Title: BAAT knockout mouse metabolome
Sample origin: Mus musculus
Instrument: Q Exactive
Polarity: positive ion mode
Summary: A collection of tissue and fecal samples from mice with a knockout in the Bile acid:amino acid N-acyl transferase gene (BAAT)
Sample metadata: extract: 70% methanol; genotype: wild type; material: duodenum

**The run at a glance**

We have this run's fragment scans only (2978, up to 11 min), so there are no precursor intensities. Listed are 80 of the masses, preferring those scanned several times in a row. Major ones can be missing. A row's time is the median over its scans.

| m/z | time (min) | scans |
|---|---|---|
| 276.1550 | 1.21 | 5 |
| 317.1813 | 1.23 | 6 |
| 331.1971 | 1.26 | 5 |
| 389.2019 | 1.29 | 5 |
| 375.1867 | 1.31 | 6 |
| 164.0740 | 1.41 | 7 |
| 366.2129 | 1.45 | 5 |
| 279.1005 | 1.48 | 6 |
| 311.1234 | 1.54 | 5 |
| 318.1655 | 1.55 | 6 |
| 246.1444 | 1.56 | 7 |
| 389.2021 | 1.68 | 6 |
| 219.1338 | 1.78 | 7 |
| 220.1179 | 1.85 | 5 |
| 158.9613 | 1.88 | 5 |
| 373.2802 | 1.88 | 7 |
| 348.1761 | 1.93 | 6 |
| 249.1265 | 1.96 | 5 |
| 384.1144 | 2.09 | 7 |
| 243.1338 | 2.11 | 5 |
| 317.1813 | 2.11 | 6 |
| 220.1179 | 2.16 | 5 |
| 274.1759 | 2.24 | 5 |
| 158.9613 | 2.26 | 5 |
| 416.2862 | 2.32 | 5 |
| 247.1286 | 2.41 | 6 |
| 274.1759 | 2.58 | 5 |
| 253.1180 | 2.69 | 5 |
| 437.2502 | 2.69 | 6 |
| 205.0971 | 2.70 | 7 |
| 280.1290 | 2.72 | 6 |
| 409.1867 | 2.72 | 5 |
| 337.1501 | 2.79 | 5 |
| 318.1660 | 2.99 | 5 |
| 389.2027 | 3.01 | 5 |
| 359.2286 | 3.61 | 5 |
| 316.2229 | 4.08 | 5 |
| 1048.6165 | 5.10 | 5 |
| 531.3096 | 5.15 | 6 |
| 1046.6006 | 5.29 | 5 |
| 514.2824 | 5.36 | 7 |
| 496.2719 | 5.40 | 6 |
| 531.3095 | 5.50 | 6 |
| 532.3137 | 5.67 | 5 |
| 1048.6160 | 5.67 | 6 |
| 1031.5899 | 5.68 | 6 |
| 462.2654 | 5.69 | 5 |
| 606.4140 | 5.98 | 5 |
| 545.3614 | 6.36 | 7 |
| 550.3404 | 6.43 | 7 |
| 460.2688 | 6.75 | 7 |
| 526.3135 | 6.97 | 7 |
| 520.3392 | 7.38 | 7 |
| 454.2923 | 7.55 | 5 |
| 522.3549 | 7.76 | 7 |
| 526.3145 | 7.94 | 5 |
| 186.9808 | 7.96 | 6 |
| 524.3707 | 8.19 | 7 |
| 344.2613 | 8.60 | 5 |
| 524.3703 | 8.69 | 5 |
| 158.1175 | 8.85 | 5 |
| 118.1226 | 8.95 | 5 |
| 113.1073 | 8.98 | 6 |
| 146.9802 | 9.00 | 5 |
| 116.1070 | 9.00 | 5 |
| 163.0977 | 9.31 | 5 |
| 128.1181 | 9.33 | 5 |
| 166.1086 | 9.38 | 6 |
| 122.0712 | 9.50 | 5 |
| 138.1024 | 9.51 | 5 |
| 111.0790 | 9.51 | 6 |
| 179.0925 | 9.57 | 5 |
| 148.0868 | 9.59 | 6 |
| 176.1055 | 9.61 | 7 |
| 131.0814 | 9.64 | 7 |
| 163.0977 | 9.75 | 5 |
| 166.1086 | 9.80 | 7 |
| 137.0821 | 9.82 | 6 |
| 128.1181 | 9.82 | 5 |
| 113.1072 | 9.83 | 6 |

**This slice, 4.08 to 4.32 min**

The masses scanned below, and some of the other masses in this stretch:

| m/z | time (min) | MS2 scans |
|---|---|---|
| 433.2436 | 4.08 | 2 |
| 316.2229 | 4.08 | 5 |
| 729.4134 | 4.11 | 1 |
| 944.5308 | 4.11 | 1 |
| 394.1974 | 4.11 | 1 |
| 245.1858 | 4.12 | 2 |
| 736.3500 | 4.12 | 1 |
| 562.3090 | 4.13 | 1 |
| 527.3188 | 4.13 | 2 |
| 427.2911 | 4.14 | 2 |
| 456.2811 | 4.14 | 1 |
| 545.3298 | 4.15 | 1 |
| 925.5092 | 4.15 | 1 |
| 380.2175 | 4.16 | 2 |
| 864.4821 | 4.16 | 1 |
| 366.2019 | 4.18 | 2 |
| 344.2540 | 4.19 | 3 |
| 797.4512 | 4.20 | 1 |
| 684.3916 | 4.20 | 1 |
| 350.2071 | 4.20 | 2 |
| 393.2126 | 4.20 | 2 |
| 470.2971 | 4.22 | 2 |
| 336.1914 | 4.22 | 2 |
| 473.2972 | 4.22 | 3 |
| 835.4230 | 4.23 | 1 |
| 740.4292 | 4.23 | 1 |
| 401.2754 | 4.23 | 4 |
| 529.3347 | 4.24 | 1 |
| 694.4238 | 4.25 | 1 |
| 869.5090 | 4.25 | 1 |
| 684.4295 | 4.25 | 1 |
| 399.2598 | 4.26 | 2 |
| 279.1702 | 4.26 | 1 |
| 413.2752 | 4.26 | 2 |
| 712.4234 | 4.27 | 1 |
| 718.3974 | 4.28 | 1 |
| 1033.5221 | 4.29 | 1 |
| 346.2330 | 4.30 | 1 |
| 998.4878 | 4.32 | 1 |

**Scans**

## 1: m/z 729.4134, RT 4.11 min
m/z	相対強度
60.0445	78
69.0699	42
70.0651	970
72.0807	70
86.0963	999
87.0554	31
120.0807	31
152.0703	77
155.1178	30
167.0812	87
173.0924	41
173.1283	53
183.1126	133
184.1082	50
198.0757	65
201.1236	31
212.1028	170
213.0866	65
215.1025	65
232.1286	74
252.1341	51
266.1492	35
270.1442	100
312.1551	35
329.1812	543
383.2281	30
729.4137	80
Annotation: Best ion formula, uncertain: C32H57N8O11+.
Annotated peaks: m/z 729.4137 C32H57N8O11+ (precursor); m/z 270.1442 C12H20N3O4+; m/z 252.1341 C12H18N3O3+; m/z 232.1286 C9H18N3O4+; m/z 215.1025 C9H15N2O4+; m/z 213.0866 C9H13N2O4+; m/z 212.1028 C9H14N3O3+; m/z 198.0757 C9H12NO4+; m/z 184.1082 C8H14N3O2+; m/z 183.1126 C9H15N2O2+; m/z 173.1283 C8H17N2O2+; m/z 173.0924 C7H13N2O3+; m/z 167.0812 C8H11N2O2+; m/z 152.0703 C8H10NO2+; m/z 86.0963 C5H12N+; m/z 72.0807 C4H10N+; m/z 70.0651 C4H8N+; m/z 69.0699 C5H9+; m/z 60.0445 C2H6NO+

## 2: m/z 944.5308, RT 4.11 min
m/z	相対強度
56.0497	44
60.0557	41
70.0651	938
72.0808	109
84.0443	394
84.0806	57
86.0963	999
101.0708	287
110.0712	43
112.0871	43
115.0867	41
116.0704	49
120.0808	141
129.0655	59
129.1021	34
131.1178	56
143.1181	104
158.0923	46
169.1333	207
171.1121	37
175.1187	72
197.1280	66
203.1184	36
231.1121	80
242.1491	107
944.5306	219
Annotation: Best ion formula, uncertain: C43H70N13O11+.
Annotated peaks: m/z 944.5306 C43H70N13O11+ (precursor); m/z 242.1491 C11H20N3O3+; m/z 231.1121 C13H15N2O2+; m/z 197.1280 C10H17N2O2+; m/z 175.1187 C6H15N4O2+; m/z 169.1333 C9H17N2O+; m/z 158.0923 C6H12N3O2+; m/z 143.1181 C7H15N2O+; m/z 131.1178 C6H15N2O+; m/z 129.0655 C5H9N2O2+; m/z 120.0808 C8H10N+; m/z 116.0704 C5H10NO2+; m/z 115.0867 C5H11N2O+; m/z 112.0871 C5H10N3+; m/z 110.0712 C5H8N3+; m/z 101.0708 C4H9N2O+; m/z 86.0963 C5H12N+; m/z 84.0806 C5H10N+; m/z 84.0443 C4H6NO+; m/z 72.0808 C4H10N+; m/z 70.0651 C4H8N+; m/z 56.0497 C3H6N+

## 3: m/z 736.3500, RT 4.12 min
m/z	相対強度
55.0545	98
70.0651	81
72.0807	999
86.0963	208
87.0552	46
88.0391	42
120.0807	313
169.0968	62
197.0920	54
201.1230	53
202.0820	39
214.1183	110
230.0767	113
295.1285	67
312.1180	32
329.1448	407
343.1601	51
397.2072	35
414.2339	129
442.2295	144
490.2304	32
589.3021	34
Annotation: C33H50N7O12+; most likely C33H49N7O12 as [M+H]+. No structure assigned.
Annotated peaks: m/z 295.1285 C14H19N2O5+; m/z 230.0767 C8H12N3O5+; m/z 214.1183 C9H16N3O3+; m/z 201.1230 C9H17N2O3+; m/z 197.0920 C9H13N2O3+; m/z 169.0968 C8H13N2O2+; m/z 120.0807 C8H10N+; m/z 88.0391 C3H6NO2+; m/z 87.0552 C3H7N2O+; m/z 86.0963 C5H12N+; m/z 72.0807 C4H10N+; m/z 70.0651 C4H8N+; m/z 55.0545 C4H7+
Possible structures for C33H49N7O12 [M+H]+ (probability): CCC(C)C(NC(=O)C(CC(=O)O)NC(=O)C(CC(N)=O)NC(=O)C(N)C(C)C)C(=O)NC(Cc1ccccc1)C(=O)NC(CCC(=O)O)C(=O)O (in silico) 0.10; something else 0.90

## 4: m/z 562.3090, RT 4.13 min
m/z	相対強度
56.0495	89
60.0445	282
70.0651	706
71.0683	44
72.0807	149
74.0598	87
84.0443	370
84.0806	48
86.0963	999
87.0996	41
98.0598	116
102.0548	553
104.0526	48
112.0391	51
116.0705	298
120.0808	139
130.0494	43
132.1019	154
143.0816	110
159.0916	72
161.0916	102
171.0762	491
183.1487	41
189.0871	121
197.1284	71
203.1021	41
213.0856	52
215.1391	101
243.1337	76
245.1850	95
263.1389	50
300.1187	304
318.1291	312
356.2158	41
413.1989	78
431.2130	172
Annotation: Best ion formula, uncertain: C24H44N5O10+.
Annotated peaks: m/z 431.2130 C18H31N4O8+; m/z 318.1291 C12H20N3O7+; m/z 300.1187 C12H18N3O6+; m/z 263.1389 C14H19N2O3+; m/z 245.1850 C12H25N2O3+; m/z 243.1337 C11H19N2O4+; m/z 215.1391 C10H19N2O3+; m/z 203.1021 C8H15N2O4+; m/z 197.1284 C10H17N2O2+; m/z 189.0871 C7H13N2O4+; m/z 183.1487 C10H19N2O+; m/z 171.0762 C7H11N2O3+; m/z 161.0916 C6H13N2O3+; m/z 159.0916 C10H11N2+; m/z 143.0816 C6H11N2O2+; m/z 132.1019 C6H14NO2+; m/z 130.0494 C5H8NO3+; m/z 120.0808 C8H10N+; m/z 116.0705 C5H10NO2+; m/z 112.0391 C5H6NO2+; m/z 102.0548 C4H8NO2+; m/z 98.0598 C5H8NO+; m/z 86.0963 C5H12N+; m/z 84.0806 C5H10N+; m/z 84.0443 C4H6NO+; m/z 74.0598 C3H8NO+; m/z 72.0807 C4H10N+; m/z 70.0651 C4H8N+; m/z 60.0445 C2H6NO+; m/z 56.0495 C3H6N+

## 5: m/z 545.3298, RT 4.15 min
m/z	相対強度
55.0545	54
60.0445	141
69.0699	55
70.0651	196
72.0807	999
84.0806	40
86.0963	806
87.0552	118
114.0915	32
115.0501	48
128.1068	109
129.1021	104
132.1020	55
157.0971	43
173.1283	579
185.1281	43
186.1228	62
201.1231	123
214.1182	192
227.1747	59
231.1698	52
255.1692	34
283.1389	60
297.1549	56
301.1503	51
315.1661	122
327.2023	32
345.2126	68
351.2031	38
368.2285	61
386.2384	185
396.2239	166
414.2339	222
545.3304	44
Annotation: Low-mass fragments fit 173.1283 C8H17N2O2+, 132.1020 C6H14NO2+, 129.1021 C6H13N2O+, 128.1068 C7H14NO+, 87.0552 C3H7N2O+, 86.0963 C5H12N+, 72.0807 C4H10N+, 70.0651 C4H8N+, 69.0699 C5H9+, 60.0445 C2H6NO+, 55.0545 C4H7+. Commonly read as 86.0963 (leucine or isoleucine immonium), 70.0651 (proline immonium), though other structures fit. Formula: undetermined. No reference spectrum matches.

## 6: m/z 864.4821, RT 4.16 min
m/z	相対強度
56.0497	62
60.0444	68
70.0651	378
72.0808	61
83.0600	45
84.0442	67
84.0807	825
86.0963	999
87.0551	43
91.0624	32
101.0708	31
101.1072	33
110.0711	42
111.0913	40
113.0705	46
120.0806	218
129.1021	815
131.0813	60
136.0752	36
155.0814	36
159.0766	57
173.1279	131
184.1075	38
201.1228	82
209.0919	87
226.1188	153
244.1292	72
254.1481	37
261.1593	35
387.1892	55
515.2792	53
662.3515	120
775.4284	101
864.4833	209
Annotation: Best ion formula, uncertain: C40H66N9O12+.
Annotated peaks: m/z 864.4833 C40H66N9O12+ (precursor); m/z 387.1892 C17H23N8O3+; m/z 244.1292 C10H18N3O4+; m/z 226.1188 C10H16N3O3+; m/z 209.0919 C10H13N2O3+; m/z 201.1228 C9H17N2O3+; m/z 173.1279 C8H17N2O2+; m/z 159.0766 C6H11N2O3+; m/z 131.0813 C5H11N2O2+; m/z 129.1021 C6H13N2O+; m/z 120.0806 C8H10N+; m/z 113.0705 C5H9N2O+; m/z 111.0913 C6H11N2+; m/z 110.0711 C5H8N3+; m/z 87.0551 C3H7N2O+; m/z 86.0963 C5H12N+; m/z 84.0807 C5H10N+; m/z 84.0442 C4H6NO+; m/z 83.0600 C4H7N2+; m/z 72.0808 C4H10N+; m/z 70.0651 C4H8N+; m/z 60.0444 C2H6NO+; m/z 56.0497 C3H6N+

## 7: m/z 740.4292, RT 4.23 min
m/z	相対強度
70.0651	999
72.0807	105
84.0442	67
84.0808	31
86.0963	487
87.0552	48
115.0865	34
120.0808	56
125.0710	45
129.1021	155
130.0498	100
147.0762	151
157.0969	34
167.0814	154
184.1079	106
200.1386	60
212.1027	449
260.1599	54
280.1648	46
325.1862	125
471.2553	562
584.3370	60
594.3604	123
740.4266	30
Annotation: Low-mass fragments fit 167.0814 C8H11N2O2+, 147.0762 C5H11N2O3+, 130.0498 C5H8NO3+, 129.1021 C6H13N2O+, 120.0808 C8H10N+, 86.0963 C5H12N+, 84.0442 C4H6NO+, 72.0807 C4H10N+, 70.0651 C4H8N+. Commonly read as 86.0963 (leucine or isoleucine immonium), 70.0651 (proline immonium), though other structures fit. Formula: undetermined. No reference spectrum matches.

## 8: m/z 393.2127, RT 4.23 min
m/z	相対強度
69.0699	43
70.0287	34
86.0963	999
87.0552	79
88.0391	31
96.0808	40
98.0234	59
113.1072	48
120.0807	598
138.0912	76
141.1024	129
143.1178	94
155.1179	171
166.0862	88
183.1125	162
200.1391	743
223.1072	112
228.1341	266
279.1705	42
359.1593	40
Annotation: Tentatively Asn-Ile-Phe, CCC(C)C(NC(=O)C(N)CC(N)=O)C(=O)NC(Cc1ccccc1)C(=O)O or a related isomer (C19H28N4O5, [M+H]+).
Annotated peaks: m/z 279.1705 C15H23N2O3+; m/z 228.1341 C10H18N3O3+; m/z 223.1072 C11H15N2O3+; m/z 200.1391 C9H18N3O2+; m/z 183.1125 C9H15N2O2+; m/z 166.0862 C9H12NO2+; m/z 155.1179 C8H15N2O+; m/z 143.1178 C7H15N2O+; m/z 141.1024 C7H13N2O+; m/z 138.0912 C8H12NO+; m/z 120.0807 C8H10N+; m/z 113.1072 C6H13N2+; m/z 98.0234 C4H4NO2+; m/z 96.0808 C6H10N+; m/z 87.0552 C3H7N2O+; m/z 86.0963 C5H12N+; m/z 69.0699 C5H9+
Possible structures for C19H28N4O5 [M+H]+ (probability): Asn-Ile-Phe, CCC(C)C(NC(=O)C(N)CC(N)=O)C(=O)NC(Cc1ccccc1)C(=O)O 0.10; Asn-Leu-Phe, CC(C)CC(NC(=O)C(N)CC(N)=O)C(=O)NC(Cc1ccccc1)C(=O)O 0.08; something else 0.82

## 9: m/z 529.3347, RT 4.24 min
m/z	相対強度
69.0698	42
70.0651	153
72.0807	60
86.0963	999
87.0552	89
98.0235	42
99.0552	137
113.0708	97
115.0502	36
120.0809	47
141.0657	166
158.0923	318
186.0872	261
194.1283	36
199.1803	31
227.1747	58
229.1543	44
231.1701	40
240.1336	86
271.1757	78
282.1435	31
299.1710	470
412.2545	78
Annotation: Best ion formula, uncertain: C24H45N6O7+. The call may need more than this one scan.
Annotated peaks: m/z 412.2545 C19H34N5O5+; m/z 299.1710 C13H23N4O4+; m/z 271.1757 C12H23N4O3+; m/z 240.1336 C11H18N3O3+; m/z 229.1543 C11H21N2O3+; m/z 227.1747 C12H23N2O2+; m/z 186.0872 C7H12N3O3+; m/z 158.0923 C6H12N3O2+; m/z 141.0657 C6H9N2O2+; m/z 120.0809 C8H10N+; m/z 113.0708 C5H9N2O+; m/z 99.0552 C4H7N2O+; m/z 98.0235 C4H4NO2+; m/z 87.0552 C3H7N2O+; m/z 86.0963 C5H12N+; m/z 72.0807 C4H10N+; m/z 70.0651 C4H8N+; m/z 69.0698 C5H9+

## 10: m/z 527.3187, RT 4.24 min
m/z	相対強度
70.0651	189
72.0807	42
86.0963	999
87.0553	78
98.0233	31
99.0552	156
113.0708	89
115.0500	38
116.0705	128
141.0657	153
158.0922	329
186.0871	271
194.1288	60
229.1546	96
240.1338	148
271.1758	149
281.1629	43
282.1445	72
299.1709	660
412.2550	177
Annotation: C24H43N6O7+; most likely C24H42N6O7 as [M+H]+. No structure assigned.
Annotated peaks: m/z 412.2550 C19H34N5O5+; m/z 299.1709 C13H23N4O4+; m/z 282.1445 C13H20N3O4+; m/z 271.1758 C12H23N4O3+; m/z 240.1338 C11H18N3O3+; m/z 229.1546 C11H21N2O3+; m/z 194.1288 C10H16N3O+; m/z 186.0871 C7H12N3O3+; m/z 158.0922 C6H12N3O2+; m/z 141.0657 C6H9N2O2+; m/z 116.0705 C5H10NO2+; m/z 113.0708 C5H9N2O+; m/z 99.0552 C4H7N2O+; m/z 87.0553 C3H7N2O+; m/z 86.0963 C5H12N+; m/z 72.0807 C4H10N+; m/z 70.0651 C4H8N+

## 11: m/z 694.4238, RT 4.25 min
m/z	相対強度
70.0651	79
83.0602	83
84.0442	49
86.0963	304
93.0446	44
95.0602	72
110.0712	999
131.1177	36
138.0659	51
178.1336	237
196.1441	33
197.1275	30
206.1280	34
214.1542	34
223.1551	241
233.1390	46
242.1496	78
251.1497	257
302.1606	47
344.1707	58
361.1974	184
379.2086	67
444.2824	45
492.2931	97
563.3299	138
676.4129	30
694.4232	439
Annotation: C32H56N9O8+; most likely C32H55N9O8 as [M+H]+. No structure assigned.
Annotated peaks: m/z 694.4232 C32H56N9O8+ (precursor); m/z 563.3299 C26H43N8O6+; m/z 492.2931 C23H38N7O5+; m/z 379.2086 C17H27N6O4+; m/z 251.1497 C12H19N4O2+; m/z 242.1496 C11H20N3O3+; m/z 223.1551 C11H19N4O+; m/z 178.1336 C10H16N3+; m/z 138.0659 C6H8N3O+; m/z 110.0712 C5H8N3+; m/z 95.0602 C5H7N2+; m/z 93.0446 C5H5N2+; m/z 86.0963 C5H12N+; m/z 84.0442 C4H6NO+; m/z 83.0602 C4H7N2+; m/z 70.0651 C4H8N+

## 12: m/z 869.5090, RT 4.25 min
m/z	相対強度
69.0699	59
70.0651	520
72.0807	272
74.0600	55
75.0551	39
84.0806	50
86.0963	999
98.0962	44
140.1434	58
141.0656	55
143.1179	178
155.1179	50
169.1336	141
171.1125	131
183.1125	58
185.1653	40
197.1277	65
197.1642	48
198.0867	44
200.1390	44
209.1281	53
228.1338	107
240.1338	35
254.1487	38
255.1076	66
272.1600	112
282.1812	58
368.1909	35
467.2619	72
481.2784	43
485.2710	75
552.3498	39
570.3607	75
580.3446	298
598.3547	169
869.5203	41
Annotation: Low-mass fragments fit 171.1125 C8H15N2O2+, 169.1336 C9H17N2O+, 143.1179 C7H15N2O+, 141.0656 C6H9N2O2+, 140.1434 C9H18N+, 86.0963 C5H12N+, 74.0600 C3H8NO+, 72.0807 C4H10N+, 70.0651 C4H8N+, 69.0699 C5H9+. Commonly read as 86.0963 (leucine or isoleucine immonium), 70.0651 (proline immonium), though other structures fit. Formula: undetermined. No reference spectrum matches.

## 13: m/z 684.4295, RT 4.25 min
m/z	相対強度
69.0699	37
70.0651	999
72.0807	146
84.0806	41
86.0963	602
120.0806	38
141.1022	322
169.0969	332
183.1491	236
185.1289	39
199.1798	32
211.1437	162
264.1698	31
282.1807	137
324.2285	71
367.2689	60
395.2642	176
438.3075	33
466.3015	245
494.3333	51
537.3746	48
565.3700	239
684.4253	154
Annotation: Best ion formula, uncertain: C32H58N7O9+.
Annotated peaks: m/z 684.4253 C32H58N7O9+ (precursor); m/z 565.3700 C28H49N6O6+; m/z 324.2285 C17H30N3O3+; m/z 282.1807 C14H24N3O3+; m/z 211.1437 C11H19N2O2+; m/z 183.1491 C10H19N2O+; m/z 169.0969 C8H13N2O2+; m/z 141.1022 C7H13N2O+; m/z 86.0963 C5H12N+; m/z 84.0806 C5H10N+; m/z 72.0807 C4H10N+; m/z 70.0651 C4H8N+

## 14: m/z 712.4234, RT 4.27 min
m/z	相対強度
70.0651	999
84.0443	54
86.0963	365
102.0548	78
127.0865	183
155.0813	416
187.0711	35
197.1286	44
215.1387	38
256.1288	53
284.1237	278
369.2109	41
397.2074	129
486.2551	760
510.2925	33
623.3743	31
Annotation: C33H58N7O10+; most likely C33H57N7O10 as [M+H]+. No structure assigned.
Annotated peaks: m/z 486.2551 C21H36N5O8+; m/z 369.2109 C16H33O9+; m/z 284.1237 C12H18N3O5+; m/z 256.1288 C11H18N3O4+; m/z 197.1286 C10H17N2O2+; m/z 155.0813 C7H11N2O2+; m/z 127.0865 C6H11N2O+; m/z 102.0548 C4H8NO2+; m/z 86.0963 C5H12N+; m/z 84.0443 C4H6NO+; m/z 70.0651 C4H8N+

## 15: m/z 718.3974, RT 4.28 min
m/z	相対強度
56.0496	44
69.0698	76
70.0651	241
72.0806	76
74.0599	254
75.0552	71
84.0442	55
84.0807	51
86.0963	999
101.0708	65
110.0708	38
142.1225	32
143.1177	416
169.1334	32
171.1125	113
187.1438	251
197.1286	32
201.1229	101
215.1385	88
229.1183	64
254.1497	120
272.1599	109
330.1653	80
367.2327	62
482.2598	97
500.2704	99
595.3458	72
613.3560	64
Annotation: Best ion formula, uncertain: C31H56N7O12+.
Annotated peaks: m/z 613.3560 C28H49N6O9+; m/z 330.1653 C14H24N3O6+; m/z 272.1599 C12H22N3O4+; m/z 254.1497 C12H20N3O3+; m/z 229.1183 C10H17N2O4+; m/z 215.1385 C10H19N2O3+; m/z 201.1229 C9H17N2O3+; m/z 187.1438 C9H19N2O2+; m/z 171.1125 C8H15N2O2+; m/z 143.1177 C7H15N2O+; m/z 101.0708 C4H9N2O+; m/z 86.0963 C5H12N+; m/z 84.0807 C5H10N+; m/z 84.0442 C4H6NO+; m/z 75.0552 C2H7N2O+; m/z 74.0599 C3H8NO+; m/z 72.0806 C4H10N+; m/z 70.0651 C4H8N+; m/z 69.0698 C5H9+; m/z 56.0496 C3H6N+

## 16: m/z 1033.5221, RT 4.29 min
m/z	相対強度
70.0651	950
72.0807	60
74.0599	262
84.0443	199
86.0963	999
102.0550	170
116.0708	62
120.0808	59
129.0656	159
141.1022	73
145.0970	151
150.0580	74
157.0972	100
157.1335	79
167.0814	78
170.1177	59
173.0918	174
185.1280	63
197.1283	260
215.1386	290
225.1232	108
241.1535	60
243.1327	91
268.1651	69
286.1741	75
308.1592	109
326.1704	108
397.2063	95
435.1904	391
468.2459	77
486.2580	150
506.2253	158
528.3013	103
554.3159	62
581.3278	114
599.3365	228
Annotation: Best ion formula, uncertain: C47H73N10O16+. A better scan would help confirm this.
Annotated peaks: m/z 326.1704 C15H24N3O5+; m/z 308.1592 C15H22N3O4+; m/z 268.1651 C13H22N3O3+; m/z 241.1535 C12H21N2O3+; m/z 225.1232 C11H17N2O3+; m/z 215.1386 C10H19N2O3+; m/z 197.1283 C10H17N2O2+; m/z 185.1280 C9H17N2O2+; m/z 173.0918 C7H13N2O3+; m/z 170.1177 C9H16NO2+; m/z 167.0814 C8H11N2O2+; m/z 157.1335 C8H17N2O+; m/z 157.0972 C7H13N2O2+; m/z 145.0970 C6H13N2O2+; m/z 141.1022 C7H13N2O+; m/z 129.0656 C5H9N2O2+; m/z 120.0808 C8H10N+; m/z 116.0708 C5H10NO2+; m/z 102.0550 C4H8NO2+; m/z 86.0963 C5H12N+; m/z 84.0443 C4H6NO+; m/z 74.0599 C3H8NO+; m/z 72.0807 C4H10N+; m/z 70.0651 C4H8N+

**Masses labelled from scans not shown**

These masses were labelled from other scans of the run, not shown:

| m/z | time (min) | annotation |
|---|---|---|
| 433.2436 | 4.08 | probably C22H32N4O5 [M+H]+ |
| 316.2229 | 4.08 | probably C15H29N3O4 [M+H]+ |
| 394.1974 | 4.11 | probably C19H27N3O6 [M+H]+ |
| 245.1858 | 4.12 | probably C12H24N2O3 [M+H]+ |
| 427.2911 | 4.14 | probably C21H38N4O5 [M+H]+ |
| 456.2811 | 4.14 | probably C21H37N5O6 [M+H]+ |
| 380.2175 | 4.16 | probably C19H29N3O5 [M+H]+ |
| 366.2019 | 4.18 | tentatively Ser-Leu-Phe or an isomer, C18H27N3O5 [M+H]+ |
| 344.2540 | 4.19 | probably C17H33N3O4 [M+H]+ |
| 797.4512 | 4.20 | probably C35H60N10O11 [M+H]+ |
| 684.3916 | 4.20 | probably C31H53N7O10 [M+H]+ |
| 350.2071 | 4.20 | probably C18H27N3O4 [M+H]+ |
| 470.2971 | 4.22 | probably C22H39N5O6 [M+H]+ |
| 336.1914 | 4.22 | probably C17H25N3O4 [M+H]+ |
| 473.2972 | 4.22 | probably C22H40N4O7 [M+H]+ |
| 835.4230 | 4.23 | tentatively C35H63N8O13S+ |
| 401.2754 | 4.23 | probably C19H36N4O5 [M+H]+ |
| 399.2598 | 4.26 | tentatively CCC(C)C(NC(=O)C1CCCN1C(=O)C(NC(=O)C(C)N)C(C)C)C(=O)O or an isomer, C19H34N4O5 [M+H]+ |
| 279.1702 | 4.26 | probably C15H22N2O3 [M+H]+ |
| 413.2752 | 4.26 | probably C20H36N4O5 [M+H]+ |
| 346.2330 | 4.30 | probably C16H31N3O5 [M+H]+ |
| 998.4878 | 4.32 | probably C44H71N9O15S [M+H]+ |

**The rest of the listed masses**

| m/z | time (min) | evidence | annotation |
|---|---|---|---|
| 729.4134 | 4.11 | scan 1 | tentatively C32H57N8O11+ |
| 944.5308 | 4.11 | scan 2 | tentatively C43H70N13O11+ |
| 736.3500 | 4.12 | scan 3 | probably C33H49N7O12 [M+H]+ |
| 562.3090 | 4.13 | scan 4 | tentatively C24H44N5O10+ |
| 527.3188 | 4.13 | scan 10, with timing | probably C24H42N6O7 [M+H]+, though it may just be [2M+K]+ of the molecule that gives 245.1858 (C12H24N2O3) |
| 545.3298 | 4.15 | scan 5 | unknown |
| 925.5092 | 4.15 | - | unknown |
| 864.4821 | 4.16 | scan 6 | tentatively C40H66N9O12+ |
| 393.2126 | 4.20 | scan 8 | tentatively Asn-Ile-Phe or an isomer, C19H28N4O5 [M+H]+ |
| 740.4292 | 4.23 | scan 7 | unknown |
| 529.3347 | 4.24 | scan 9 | tentatively C24H45N6O7+ |
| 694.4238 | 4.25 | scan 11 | probably C32H55N9O8 [M+H]+ |
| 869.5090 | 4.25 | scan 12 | unknown |
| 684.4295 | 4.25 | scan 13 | tentatively C32H58N7O9+ |
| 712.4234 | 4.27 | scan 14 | probably C33H57N7O10 [M+H]+ |
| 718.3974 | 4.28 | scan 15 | tentatively C31H56N7O12+ |
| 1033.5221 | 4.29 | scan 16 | tentatively C47H73N10O16+ |